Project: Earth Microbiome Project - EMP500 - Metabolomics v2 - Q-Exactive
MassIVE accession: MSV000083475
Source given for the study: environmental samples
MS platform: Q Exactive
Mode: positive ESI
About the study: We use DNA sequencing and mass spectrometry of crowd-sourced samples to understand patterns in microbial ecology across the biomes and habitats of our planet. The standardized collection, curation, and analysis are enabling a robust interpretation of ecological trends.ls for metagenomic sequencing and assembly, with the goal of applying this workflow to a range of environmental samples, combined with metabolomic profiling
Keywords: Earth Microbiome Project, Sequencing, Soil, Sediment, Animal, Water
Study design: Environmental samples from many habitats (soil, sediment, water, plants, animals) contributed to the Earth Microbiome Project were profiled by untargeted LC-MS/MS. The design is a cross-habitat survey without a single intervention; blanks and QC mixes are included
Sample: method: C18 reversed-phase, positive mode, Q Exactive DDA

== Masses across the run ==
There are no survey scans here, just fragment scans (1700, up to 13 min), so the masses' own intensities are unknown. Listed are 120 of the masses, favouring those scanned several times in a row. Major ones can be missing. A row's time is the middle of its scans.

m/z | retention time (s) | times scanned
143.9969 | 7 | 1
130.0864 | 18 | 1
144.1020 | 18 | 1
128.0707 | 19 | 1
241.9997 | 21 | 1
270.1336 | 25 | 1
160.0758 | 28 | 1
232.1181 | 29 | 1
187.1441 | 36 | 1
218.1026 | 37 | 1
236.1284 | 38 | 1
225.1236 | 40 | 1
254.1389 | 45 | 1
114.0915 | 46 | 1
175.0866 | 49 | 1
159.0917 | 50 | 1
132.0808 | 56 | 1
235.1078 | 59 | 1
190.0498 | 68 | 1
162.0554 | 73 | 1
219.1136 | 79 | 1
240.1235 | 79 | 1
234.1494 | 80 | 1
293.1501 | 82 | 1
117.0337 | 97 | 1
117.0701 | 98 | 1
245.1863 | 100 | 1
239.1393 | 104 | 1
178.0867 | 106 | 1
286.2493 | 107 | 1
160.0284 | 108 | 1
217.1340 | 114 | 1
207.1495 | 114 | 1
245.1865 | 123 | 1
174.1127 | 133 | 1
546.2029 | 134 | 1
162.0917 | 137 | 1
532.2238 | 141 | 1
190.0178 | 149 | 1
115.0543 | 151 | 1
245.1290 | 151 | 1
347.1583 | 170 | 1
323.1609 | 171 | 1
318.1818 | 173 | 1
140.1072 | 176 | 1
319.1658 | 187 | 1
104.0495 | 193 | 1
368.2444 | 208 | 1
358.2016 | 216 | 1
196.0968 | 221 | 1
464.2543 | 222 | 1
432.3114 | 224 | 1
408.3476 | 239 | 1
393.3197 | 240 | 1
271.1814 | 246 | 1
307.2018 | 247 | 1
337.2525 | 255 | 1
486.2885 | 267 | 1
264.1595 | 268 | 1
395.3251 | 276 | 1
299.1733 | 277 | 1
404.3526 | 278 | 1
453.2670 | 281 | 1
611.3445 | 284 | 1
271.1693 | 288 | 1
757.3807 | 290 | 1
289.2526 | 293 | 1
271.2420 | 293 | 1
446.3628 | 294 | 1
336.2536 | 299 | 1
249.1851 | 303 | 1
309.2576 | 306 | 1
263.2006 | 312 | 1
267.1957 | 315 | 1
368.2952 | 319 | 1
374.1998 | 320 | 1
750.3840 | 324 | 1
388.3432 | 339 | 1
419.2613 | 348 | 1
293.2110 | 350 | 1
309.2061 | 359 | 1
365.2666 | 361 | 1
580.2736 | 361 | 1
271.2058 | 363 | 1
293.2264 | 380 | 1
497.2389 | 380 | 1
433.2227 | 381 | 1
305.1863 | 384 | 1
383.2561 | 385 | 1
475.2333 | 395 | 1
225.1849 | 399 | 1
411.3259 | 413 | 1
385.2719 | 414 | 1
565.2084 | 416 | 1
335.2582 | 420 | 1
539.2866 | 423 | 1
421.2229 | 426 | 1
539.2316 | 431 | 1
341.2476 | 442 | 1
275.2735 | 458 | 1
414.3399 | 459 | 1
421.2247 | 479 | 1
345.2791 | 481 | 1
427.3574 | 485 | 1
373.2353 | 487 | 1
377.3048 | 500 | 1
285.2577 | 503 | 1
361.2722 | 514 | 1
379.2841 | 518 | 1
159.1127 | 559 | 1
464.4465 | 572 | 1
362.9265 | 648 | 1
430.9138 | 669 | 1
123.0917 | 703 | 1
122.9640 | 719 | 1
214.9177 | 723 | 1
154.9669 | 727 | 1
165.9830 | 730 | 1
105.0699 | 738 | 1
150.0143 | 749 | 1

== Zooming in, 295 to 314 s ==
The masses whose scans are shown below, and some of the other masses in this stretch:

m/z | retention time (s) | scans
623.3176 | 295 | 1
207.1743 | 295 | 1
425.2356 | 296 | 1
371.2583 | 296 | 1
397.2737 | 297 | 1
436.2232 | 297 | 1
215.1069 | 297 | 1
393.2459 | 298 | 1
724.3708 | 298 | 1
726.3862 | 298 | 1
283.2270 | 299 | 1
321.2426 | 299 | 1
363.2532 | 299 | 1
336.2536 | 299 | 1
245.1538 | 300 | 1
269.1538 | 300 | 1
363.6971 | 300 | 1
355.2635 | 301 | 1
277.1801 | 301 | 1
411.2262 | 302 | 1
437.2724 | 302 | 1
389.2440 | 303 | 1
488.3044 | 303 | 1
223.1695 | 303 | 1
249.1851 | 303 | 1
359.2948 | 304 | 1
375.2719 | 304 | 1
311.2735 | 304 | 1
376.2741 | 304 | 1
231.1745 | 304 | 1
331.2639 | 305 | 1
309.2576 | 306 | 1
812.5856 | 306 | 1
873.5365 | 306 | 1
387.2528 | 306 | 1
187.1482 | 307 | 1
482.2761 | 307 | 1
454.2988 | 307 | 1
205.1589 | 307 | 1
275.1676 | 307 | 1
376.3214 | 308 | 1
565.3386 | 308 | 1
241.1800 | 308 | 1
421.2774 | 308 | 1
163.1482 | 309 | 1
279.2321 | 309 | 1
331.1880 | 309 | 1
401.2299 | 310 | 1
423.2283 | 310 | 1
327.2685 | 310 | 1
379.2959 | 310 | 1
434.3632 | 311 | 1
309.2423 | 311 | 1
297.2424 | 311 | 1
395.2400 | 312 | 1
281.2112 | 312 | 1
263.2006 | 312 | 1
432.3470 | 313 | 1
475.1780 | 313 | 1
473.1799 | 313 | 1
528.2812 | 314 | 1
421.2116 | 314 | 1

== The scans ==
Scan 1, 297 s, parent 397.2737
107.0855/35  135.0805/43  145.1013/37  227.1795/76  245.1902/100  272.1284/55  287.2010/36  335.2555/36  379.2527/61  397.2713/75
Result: Fragments with one fitting formula: 145.1013 C11H13+, 135.0805 C9H11O+, 107.0855 C8H11+. No confident formula. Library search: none.

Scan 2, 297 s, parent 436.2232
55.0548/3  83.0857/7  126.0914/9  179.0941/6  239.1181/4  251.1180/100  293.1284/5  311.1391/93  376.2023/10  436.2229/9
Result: Ion C25H30N3O4+, likely [M+H]+ of C25H29N3O4; structure open.
Peak assignments:
  436.2229: precursor
  376.2023: C23H26N3O2+ loss of C2H4O2
  311.1391: C18H19N2O3+ loss of C7H11NO
  293.1284: C18H17N2O2+ loss of C7H13NO2
  251.1180: C16H15N2O+ loss of C9H15NO3
  126.0914: C7H12NO+
  83.0857: C6H11+

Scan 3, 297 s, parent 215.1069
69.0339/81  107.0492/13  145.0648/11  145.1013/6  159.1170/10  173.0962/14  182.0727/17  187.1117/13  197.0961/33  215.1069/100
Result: Composition C14H15O2+; not identified further.
Peak assignments:
  215.1069: precursor
  197.0961: C14H13O+ loss of H2O
  187.1117: C13H15O+ loss of CO
  182.0727: C13H10O+•
  173.0962: C12H13O+ loss of C2H2O
  159.1170: C12H15+ loss of C2O2
  145.1013: C11H13+ loss of C3H2O2
  145.0648: C10H9O+ loss of C4H6O
  107.0492: C7H7O+ loss of C7H8O
  69.0339: C4H5O+ loss of C10H10O

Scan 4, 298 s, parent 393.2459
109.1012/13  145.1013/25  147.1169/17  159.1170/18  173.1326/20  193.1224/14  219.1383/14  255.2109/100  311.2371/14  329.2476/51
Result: Precursor ion composition C23H37O3S+; no structure assigned.
Peak assignments:
  329.2476: C22H33O2+ loss of CH4OS
  311.2371: C22H31O+
  255.2109: C19H27+ loss of C4H10O3S
  219.1383: C14H19O2+ loss of C9H18OS
  193.1224: C12H17O2+
  173.1326: C13H17+
  159.1170: C12H15+
  147.1169: C11H15+
  145.1013: C11H13+
  109.1012: C8H13+

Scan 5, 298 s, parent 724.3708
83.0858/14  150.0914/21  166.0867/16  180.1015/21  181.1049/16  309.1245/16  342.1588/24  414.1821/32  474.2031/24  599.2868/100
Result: Fragments with one fitting formula: 166.0867 C9H12NO2+, 150.0914 C9H12NO+, 83.0858 C6H11+. No confident formula. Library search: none.

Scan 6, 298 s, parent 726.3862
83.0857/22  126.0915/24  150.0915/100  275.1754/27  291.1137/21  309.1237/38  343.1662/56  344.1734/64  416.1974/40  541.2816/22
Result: Best ion formula, uncertain: C41H52N5O7+.
Peak assignments:
  541.2816: C32H37N4O4+ loss of C9H15NO3
  416.1974: C25H26N3O3+
  344.1734: C19H24N2O4+•
  343.1662: C19H23N2O4+
  309.1237: C18H17N2O3+
  291.1137: C18H15N2O2+
  275.1754: C16H23N2O2+
  150.0915: C9H12NO+
  126.0915: C7H12NO+
  83.0857: C6H11+

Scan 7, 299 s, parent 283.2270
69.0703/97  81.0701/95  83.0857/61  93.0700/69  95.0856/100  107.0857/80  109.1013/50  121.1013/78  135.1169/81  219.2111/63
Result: Composition C17H31O3+; not identified further.
Peak assignments:
  219.2111: C16H27+ loss of CH2O2 + H2O
  135.1169: C10H15+ loss of C7H16O3
  109.1013: C8H13+ loss of C9H18O3
  107.0857: C8H11+ loss of C9H20O3
  95.0856: C7H11+ loss of C10H20O3
  93.0700: C7H9+ loss of C10H22O3
  83.0857: C6H11+
  81.0701: C6H9+
  69.0703: C5H9+

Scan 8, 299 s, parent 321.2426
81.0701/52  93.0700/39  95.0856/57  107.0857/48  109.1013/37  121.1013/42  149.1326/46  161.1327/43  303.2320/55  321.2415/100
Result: Composition C20H33O3+; not identified further.
Peak assignments:
  321.2415: precursor
  303.2320: C20H31O2+ loss of H2O
  161.1327: C12H17+ loss of C8H16O3
  149.1326: C11H17+ loss of C9H16O3
  109.1013: C8H13+
  107.0857: C8H11+
  95.0856: C7H11+
  93.0700: C7H9+
  81.0701: C6H9+

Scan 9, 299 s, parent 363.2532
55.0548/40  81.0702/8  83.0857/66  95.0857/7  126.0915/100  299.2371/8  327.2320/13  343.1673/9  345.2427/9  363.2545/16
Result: Composition C22H35O4+; not identified further.
Peak assignments:
  363.2545: precursor
  345.2427: C22H33O3+ loss of H2O
  327.2320: C22H31O2+ loss of 2 H2O
  299.2371: C21H31O+ loss of CH2O2 + H2O
  95.0857: C7H11+
  83.0857: C6H11+
  81.0702: C6H9+
  55.0548: C4H7+

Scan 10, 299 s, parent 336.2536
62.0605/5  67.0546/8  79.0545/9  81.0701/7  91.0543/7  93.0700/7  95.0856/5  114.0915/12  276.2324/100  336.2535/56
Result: Composition C20H34NO3+; not identified further.
Peak assignments:
  336.2535: precursor
  276.2324: C18H30NO+ loss of C2H4O2
  114.0915: C6H12NO+
  95.0856: C7H11+
  93.0700: C7H9+
  91.0543: C7H7+
  81.0701: C6H9+
  79.0545: C6H7+
  67.0546: C5H7+
  62.0605: C2H8NO+

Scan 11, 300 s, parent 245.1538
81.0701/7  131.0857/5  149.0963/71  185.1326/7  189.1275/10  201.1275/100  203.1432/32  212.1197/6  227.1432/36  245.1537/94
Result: Composition C16H21O2+; not identified further.
Peak assignments:
  245.1537: precursor
  227.1432: C16H19O+ loss of H2O
  203.1432: C14H19O+ loss of C2H2O
  201.1275: C14H17O+ loss of C2H4O
  189.1275: C13H17O+ loss of C3H4O
  185.1326: C14H17+ loss of C2H4O2
  149.0963: C10H13O+ loss of C6H8O
  131.0857: C10H11+ loss of C6H10O2
  81.0701: C6H9+ loss of C10H12O2

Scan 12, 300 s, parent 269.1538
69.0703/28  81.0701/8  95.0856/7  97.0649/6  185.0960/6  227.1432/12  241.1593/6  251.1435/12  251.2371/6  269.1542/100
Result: Composition C18H21O2+; not identified further.
Peak assignments:
  269.1542: precursor
  251.1435: C18H19O+ loss of H2O
  241.1593: C17H21O+ loss of CO
  227.1432: C16H19O+ loss of C2H2O
  185.0960: C13H13O+ loss of C5H8O
  97.0649: C6H9O+ loss of C12H12O
  95.0856: C7H11+ loss of C11H10O2
  81.0701: C6H9+ loss of C12H12O2
  69.0703: C5H9+

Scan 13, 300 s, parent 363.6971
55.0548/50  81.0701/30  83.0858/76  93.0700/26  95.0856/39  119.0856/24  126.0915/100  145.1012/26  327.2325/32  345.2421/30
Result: Fragments with one fitting formula: 145.1012 C11H13+, 126.0915 C7H12NO+, 119.0856 C9H11+, 95.0856 C7H11+, 93.0700 C7H9+, 83.0858 C6H11+, 81.0701 C6H9+. No confident formula. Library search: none.

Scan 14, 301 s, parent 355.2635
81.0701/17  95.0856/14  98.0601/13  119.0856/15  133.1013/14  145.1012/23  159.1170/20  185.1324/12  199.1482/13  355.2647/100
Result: Composition C24H35O2+; not identified further. Class: Steroids and steroid derivatives.
Possible structures for C24H38O4 [M+H-2H2O]+ (probability):
  Apocholic acid, CC(CCC(=O)O)C1CCC2=C3CCC4CC(O)CCC4(C)C3CC(O)C21C 7%
  3a,7k-chenodeoxy-cholic-acid, CC(CCC(=O)O)C1CCC2C3C(=O)CC4CC(O)CCC4(C)C3CCC12C 4%
  not listed 89%
Peak assignments:
  355.2647: precursor
  199.1482: C15H19+ loss of C9H16O2
  185.1324: C14H17+ loss of C10H18O2
  159.1170: C12H15+ loss of C12H20O2
  145.1012: C11H13+
  133.1013: C10H13+
  119.0856: C9H11+
  95.0856: C7H11+
  81.0701: C6H9+

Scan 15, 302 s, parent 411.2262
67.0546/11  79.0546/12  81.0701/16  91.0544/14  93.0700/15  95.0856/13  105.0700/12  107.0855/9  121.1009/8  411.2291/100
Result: Fragments with one fitting formula: 107.0855 C8H11+, 105.0700 C8H9+, 95.0856 C7H11+, 93.0700 C7H9+, 91.0544 C7H7+, 81.0701 C6H9+, 79.0546 C6H7+, 67.0546 C5H7+. Commonly read as 91.0544 (benzyl or tropylium), though other structures fit. No confident formula. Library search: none.

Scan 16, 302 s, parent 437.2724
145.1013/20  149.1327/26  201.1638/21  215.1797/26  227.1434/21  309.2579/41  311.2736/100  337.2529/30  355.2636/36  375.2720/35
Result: Candidate ion formulas, none certain: C25H41O4S+ 0.57. If C25H41O4S+: fragment formulas: 375.2720 C24H39OS+, 355.2636 C24H35O2+, 337.2529 C24H33O+, 311.2736 C23H35+, 309.2579 C23H33+, 227.1434 C16H19O+, 215.1797 C16H23+, 201.1638 C15H21+, 149.1327 C11H17+, 145.1013 C11H13+. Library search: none.

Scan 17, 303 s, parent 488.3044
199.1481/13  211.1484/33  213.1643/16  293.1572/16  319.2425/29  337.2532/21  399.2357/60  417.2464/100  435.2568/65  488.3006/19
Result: Ion C25H46NO6S+, likely [M+NH4]+ of C25H42O6S; structure open.
Possible structures for C25H42O6S [M+NH4]+ (probability):
  CC(CCC(=O)O)C1CCC2C3C(O)CC4CC(S(C)(=O)=O)CCC4(C)C3CC(O)C12C (in silico) 9%
  CC(CCC(=O)S(C)(=O)=O)C1CCC2C3C(O)CC4CC(O)CCC4(C)C3CC(O)C12C (in silico) 4%
  CC(CCC(=O)O)C1CCC2C3C(O)CC4CC(O)CC(S(C)(=O)=O)C4(C)C3CCC12C 3%
  not listed 84%
Peak assignments:
  488.3006: precursor
  435.2568: C25H39O4S+ loss of 2 H2O + NH3
  417.2464: C25H37O3S+
  399.2357: C25H35O2S+
  337.2532: C24H33O+
  319.2425: C24H31+
  213.1643: C16H21+
  211.1484: C16H19+
  199.1481: C15H19+

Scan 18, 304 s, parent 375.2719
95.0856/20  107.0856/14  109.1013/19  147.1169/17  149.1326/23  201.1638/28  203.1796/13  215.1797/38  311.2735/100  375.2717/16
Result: Fragments with one fitting formula: 149.1326 C11H17+, 147.1169 C11H15+, 109.1013 C8H13+, 107.0856 C8H11+, 95.0856 C7H11+. Candidate ion formulas, none certain: C24H39OS+ 0.47. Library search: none.

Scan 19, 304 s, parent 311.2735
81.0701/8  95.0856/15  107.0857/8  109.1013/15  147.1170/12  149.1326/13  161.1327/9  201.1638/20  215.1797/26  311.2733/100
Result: The ion is best explained as C23H35+.
Peak assignments:
  311.2733: precursor
  215.1797: C16H23+ loss of C7H12
  201.1638: C15H21+ loss of C8H14
  161.1327: C12H17+ loss of C11H18
  149.1326: C11H17+ loss of C12H18
  147.1170: C11H15+ loss of C12H20
  109.1013: C8H13+
  107.0857: C8H11+
  95.0856: C7H11+
  81.0701: C6H9+

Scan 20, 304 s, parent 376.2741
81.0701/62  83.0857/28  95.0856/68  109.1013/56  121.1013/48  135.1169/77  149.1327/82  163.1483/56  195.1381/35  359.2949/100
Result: Fragments with one fitting formula: 163.1483 C12H19+, 149.1327 C11H17+, 135.1169 C10H15+, 109.1013 C8H13+, 95.0856 C7H11+, 83.0857 C6H11+, 81.0701 C6H9+. No confident formula. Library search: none.

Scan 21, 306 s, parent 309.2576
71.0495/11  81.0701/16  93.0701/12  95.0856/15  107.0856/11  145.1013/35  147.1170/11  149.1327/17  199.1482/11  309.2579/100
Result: Best ion formula, uncertain: C23H33+.
Peak assignments:
  309.2579: precursor
  199.1482: C15H19+ loss of C8H14
  149.1327: C11H17+ loss of C12H16
  147.1170: C11H15+ loss of C12H18
  145.1013: C11H13+ loss of C12H20
  107.0856: C8H11+
  95.0856: C7H11+
  93.0701: C7H9+
  81.0701: C6H9+

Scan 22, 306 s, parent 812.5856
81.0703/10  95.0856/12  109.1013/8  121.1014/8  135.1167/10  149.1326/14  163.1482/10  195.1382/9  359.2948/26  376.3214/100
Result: Fragments with one fitting formula: 163.1482 C12H19+, 149.1326 C11H17+, 135.1167 C10H15+, 109.1013 C8H13+, 95.0856 C7H11+, 81.0703 C6H9+. No confident formula. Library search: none.

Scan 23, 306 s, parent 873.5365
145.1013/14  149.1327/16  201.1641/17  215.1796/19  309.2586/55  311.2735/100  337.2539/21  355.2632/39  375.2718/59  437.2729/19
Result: Fragments with one fitting formula: 149.1327 C11H17+, 145.1013 C11H13+. No confident formula. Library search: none.

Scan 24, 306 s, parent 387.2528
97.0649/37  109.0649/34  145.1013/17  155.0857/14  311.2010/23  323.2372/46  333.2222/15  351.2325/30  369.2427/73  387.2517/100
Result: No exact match. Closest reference: Gitoxigenin, CC12CCC(O)CC1CCC1C2CCC2(C)C(C3=CC(=O)OC3)C(O)CC12O ([M+H-H2O]+ 373.2373), shifted by +14.0157 (+CH2). That gives C24H35O4+. The formula is firmer than the structure.
Peak assignments:
  387.2517: precursor
  369.2427: C24H33O3+ loss of H2O
  351.2325: C24H31O2+ loss of 2 H2O
  333.2222: C24H29O+ loss of 3 H2O
  323.2372: C23H31O+ loss of CH2O2 + H2O
  155.0857: C12H11+
  145.1013: C11H13+

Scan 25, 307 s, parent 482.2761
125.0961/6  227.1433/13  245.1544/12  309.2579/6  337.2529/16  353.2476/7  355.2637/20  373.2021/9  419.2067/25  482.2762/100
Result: Candidate ion formulas, none certain: C25H40NO8+ 0.79. If C25H40NO8+: fragment formulas: 419.2067 C23H31O7+, 373.2021 C22H29O5+, 355.2637 C24H35O2+, 353.2476 C24H33O2+, 337.2529 C24H33O+, 309.2579 C23H33+, 245.1544 C16H21O2+, 227.1433 C16H19O+, 125.0961 C8H13O+. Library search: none.

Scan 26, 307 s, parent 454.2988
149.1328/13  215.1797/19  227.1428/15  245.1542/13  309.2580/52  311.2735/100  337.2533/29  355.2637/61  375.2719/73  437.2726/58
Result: The ion is best explained as C25H44NO4S+.
Peak assignments:
  437.2726: C25H41O4S+ loss of NH3
  375.2719: C24H39OS+ loss of CH5NO3
  355.2637: C24H35O2+
  337.2533: C24H33O+
  311.2735: C23H35+
  309.2580: C23H33+
  245.1542: C16H21O2+
  227.1428: C16H19O+
  215.1797: C16H23+
  149.1328: C11H17+

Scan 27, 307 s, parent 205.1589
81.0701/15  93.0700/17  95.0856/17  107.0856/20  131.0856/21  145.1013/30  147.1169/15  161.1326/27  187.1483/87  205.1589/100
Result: Level 3: related to the [M+H-2H2O]+ ion of 5-hydroxyculmorin, CC1(C)C(O)CCC2(C)C3C(O)CC2(C)C(O)C31, with -CH2 (-14.0157 Da). That gives C14H21O+.
Peak assignments:
  205.1589: precursor
  187.1483: C14H19+ loss of H2O
  161.1326: C12H17+ loss of C2H4O
  147.1169: C11H15+ loss of C3H6O
  145.1013: C11H13+ loss of C3H8O
  131.0856: C10H11+ loss of C4H10O
  107.0856: C8H11+ loss of C6H10O
  95.0856: C7H11+ loss of C7H10O
  93.0700: C7H9+ loss of C7H12O
  81.0701: C6H9+ loss of C8H12O

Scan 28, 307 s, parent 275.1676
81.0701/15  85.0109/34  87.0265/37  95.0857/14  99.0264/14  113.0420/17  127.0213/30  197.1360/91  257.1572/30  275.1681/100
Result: Best ion formula, uncertain: C14H27O3S+.
Peak assignments:
  275.1681: precursor
  257.1572: C14H25O2S+ loss of H2O
  197.1360: C12H21S+ loss of C2H6O3
  127.0213: C6H7OS+
  113.0420: C6H9S+ loss of C8H18O3
  99.0264: C5H7S+ loss of C9H20O3
  95.0857: C7H11+ loss of C7H16O3S
  87.0265: C4H7S+ loss of C10H20O3
  85.0109: C4H5S+ loss of C10H22O3
  81.0701: C6H9+ loss of C8H18O3S

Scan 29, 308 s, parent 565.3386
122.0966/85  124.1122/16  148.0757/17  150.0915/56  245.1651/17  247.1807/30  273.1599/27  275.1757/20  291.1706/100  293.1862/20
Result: Best ion formula, uncertain: C32H45N4O5+.
Peak assignments:
  293.1862: C16H25N2O3+
  291.1706: C16H23N2O3+
  275.1757: C16H23N2O2+
  273.1599: C16H21N2O2+
  247.1807: C15H23N2O+
  245.1651: C15H21N2O+
  150.0915: C9H12NO+
  148.0757: C9H10NO+
  124.1122: C8H14N+
  122.0966: C8H12N+

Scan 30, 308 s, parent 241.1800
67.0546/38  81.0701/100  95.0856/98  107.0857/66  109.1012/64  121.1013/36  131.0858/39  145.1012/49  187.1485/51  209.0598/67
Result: Composition C14H25O3+; not identified further.
Peak assignments:
  187.1485: C14H19+ loss of 3 H2O
  145.1012: C11H13+
  131.0858: C10H11+
  109.1012: C8H13+ loss of C6H12O3
  107.0857: C8H11+ loss of C6H14O3
  95.0856: C7H11+ loss of C7H14O3
  81.0701: C6H9+ loss of C8H16O3
  67.0546: C5H7+ loss of C9H18O3

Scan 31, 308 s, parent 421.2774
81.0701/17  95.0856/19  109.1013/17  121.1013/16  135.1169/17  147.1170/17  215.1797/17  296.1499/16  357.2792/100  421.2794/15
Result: Candidate ion formulas, none certain: C25H41O3S+ 0.66. If C25H41O3S+: assigned ions: 357.2792 C24H37O2+, 215.1797 C16H23+, 147.1170 C11H15+, 135.1169 C10H15+, 109.1013 C8H13+, 95.0856 C7H11+, 81.0701 C6H9+. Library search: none.

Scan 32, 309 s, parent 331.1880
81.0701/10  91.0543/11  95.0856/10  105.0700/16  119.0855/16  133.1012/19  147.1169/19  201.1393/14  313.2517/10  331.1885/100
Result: Composition C18H28NaO4+; not identified further. Another ion of the same compound would help confirm this.
Peak assignments:
  331.1885: precursor
  147.1169: C11H15+ loss of C7H13NaO4
  133.1012: C10H13+ loss of C8H15NaO4
  119.0855: C9H11+
  105.0700: C8H9+
  95.0856: C7H11+
  91.0543: C7H7+
  81.0701: C6H9+

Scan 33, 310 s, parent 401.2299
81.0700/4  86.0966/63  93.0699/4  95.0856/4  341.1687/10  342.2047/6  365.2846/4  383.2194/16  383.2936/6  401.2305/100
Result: Precursor loses H2O to 383.2194. Fragments with one fitting formula: 95.0856 C7H11+, 93.0699 C7H9+, 86.0966 C5H12N+, 81.0700 C6H9+. Commonly read as 86.0966 (leucine or isoleucine immonium), though other structures fit. No confident formula. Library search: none.

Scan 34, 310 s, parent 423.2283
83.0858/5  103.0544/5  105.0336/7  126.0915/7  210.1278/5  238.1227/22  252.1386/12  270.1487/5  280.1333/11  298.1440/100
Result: Best ion formula, uncertain: C25H31N2O4+.
Peak assignments:
  298.1440: C18H20NO3+ loss of C7H11NO
  280.1333: C18H18NO2+ loss of C7H13NO2
  270.1487: C17H20NO2+ loss of C8H11NO2
  252.1386: C17H18NO+ loss of C8H13NO3
  238.1227: C16H16NO+ loss of C9H15NO3
  210.1278: C15H16N+
  126.0915: C7H12NO+
  105.0336: C7H5O+
  103.0544: C8H7+
  83.0858: C6H11+

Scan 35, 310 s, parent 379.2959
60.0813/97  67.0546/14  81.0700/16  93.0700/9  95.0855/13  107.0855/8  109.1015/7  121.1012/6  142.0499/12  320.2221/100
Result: Best ion formula, uncertain: C22H39N2O3+. This spectrum alone may not be enough to confirm it.
Peak assignments:
  320.2221: C19H30NO3+ loss of C3H9N
  142.0499: C6H8NO3+
  109.1015: C8H13+
  107.0855: C8H11+
  95.0855: C7H11+
  93.0700: C7H9+
  81.0700: C6H9+
  67.0546: C5H7+
  60.0813: C3H10N+

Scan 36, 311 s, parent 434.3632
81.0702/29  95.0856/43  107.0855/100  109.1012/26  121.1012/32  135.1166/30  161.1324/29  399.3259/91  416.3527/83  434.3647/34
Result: Composition C27H48NO3+; not identified further.
Peak assignments:
  434.3647: precursor
  416.3527: C27H46NO2+ loss of H2O
  399.3259: C27H43O2+ loss of H2O + NH3
  161.1324: C12H17+
  135.1166: C10H15+
  109.1012: C8H13+
  107.0855: C8H11+
  95.0856: C7H11+
  81.0702: C6H9+

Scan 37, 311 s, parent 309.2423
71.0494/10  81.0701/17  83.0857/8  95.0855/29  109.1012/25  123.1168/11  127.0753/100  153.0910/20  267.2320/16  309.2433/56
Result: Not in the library, but it fragments like 2,4,6-Tri-tert-butylphenol (CC(C)(C)c1cc(C(C)(C)C)c(O)c(C(C)(C)C)c1) offset by +46.0055 = +CH2O2. Likely C19H32O3, observed as [M+H]+. The link is tentative.
Peak assignments:
  309.2433: precursor
  153.0910: C9H13O2+ loss of C10H20O
  127.0753: C7H11O2+ loss of C12H22O
  123.1168: C9H15+ loss of C10H18O3
  109.1012: C8H13+
  95.0855: C7H11+
  83.0857: C6H11+
  81.0701: C6H9+

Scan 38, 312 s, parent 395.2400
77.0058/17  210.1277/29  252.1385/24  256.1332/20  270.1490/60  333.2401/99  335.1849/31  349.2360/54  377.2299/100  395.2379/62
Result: Precursor loses H2O to 377.2299. No confident formula. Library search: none.

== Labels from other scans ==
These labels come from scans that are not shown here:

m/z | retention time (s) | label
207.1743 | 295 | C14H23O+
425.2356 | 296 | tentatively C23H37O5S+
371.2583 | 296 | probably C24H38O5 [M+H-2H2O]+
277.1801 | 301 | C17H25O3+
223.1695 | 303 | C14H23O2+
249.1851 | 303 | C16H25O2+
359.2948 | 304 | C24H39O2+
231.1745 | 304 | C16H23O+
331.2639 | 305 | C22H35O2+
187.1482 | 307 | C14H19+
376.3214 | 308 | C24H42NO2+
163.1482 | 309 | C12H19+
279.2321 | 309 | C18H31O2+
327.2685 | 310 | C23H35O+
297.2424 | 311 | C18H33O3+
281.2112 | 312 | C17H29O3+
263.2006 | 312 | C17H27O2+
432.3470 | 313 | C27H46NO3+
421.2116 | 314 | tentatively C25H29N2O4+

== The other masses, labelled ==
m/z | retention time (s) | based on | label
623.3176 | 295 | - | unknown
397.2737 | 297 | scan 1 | unknown
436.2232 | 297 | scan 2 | probably C25H29N3O4 [M+H]+
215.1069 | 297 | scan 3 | C14H15O2+
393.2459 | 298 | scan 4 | C23H37O3S+
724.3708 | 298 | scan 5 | unknown
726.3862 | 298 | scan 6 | tentatively C41H52N5O7+
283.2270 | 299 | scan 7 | C17H31O3+
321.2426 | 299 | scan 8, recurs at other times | C20H33O3+ (perhaps background, or a peak's tail)
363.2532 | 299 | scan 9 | C22H35O4+
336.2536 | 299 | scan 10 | C20H34NO3+
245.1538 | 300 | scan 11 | C16H21O2+
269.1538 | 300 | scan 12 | C18H21O2+
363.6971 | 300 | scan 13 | unknown
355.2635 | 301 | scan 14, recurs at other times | C24H35O2+ (perhaps background, or a peak's tail)
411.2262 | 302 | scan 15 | unknown
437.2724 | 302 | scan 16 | unknown
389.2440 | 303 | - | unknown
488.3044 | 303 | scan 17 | probably C25H42O6S [M+NH4]+
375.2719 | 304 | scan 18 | unknown
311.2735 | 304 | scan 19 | C23H35+
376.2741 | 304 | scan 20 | unknown
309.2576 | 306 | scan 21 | tentatively C23H33+
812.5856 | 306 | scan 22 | unknown
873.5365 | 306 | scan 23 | unknown
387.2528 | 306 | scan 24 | C24H35O4+
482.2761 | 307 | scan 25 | unknown
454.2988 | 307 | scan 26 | C25H44NO4S+
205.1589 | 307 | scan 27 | C14H21O+
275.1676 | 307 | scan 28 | tentatively C14H27O3S+
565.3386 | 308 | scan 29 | tentatively C32H45N4O5+
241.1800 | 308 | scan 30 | C14H25O3+
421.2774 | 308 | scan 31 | unknown
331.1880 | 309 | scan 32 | probably C18H28NaO4+
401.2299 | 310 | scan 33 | unknown
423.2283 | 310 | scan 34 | tentatively C25H31N2O4+
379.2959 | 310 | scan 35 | tentatively C22H39N2O3+
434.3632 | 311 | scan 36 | C27H48NO3+
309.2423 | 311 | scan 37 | probably C19H32O3 [M+H]+
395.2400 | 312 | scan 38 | unknown
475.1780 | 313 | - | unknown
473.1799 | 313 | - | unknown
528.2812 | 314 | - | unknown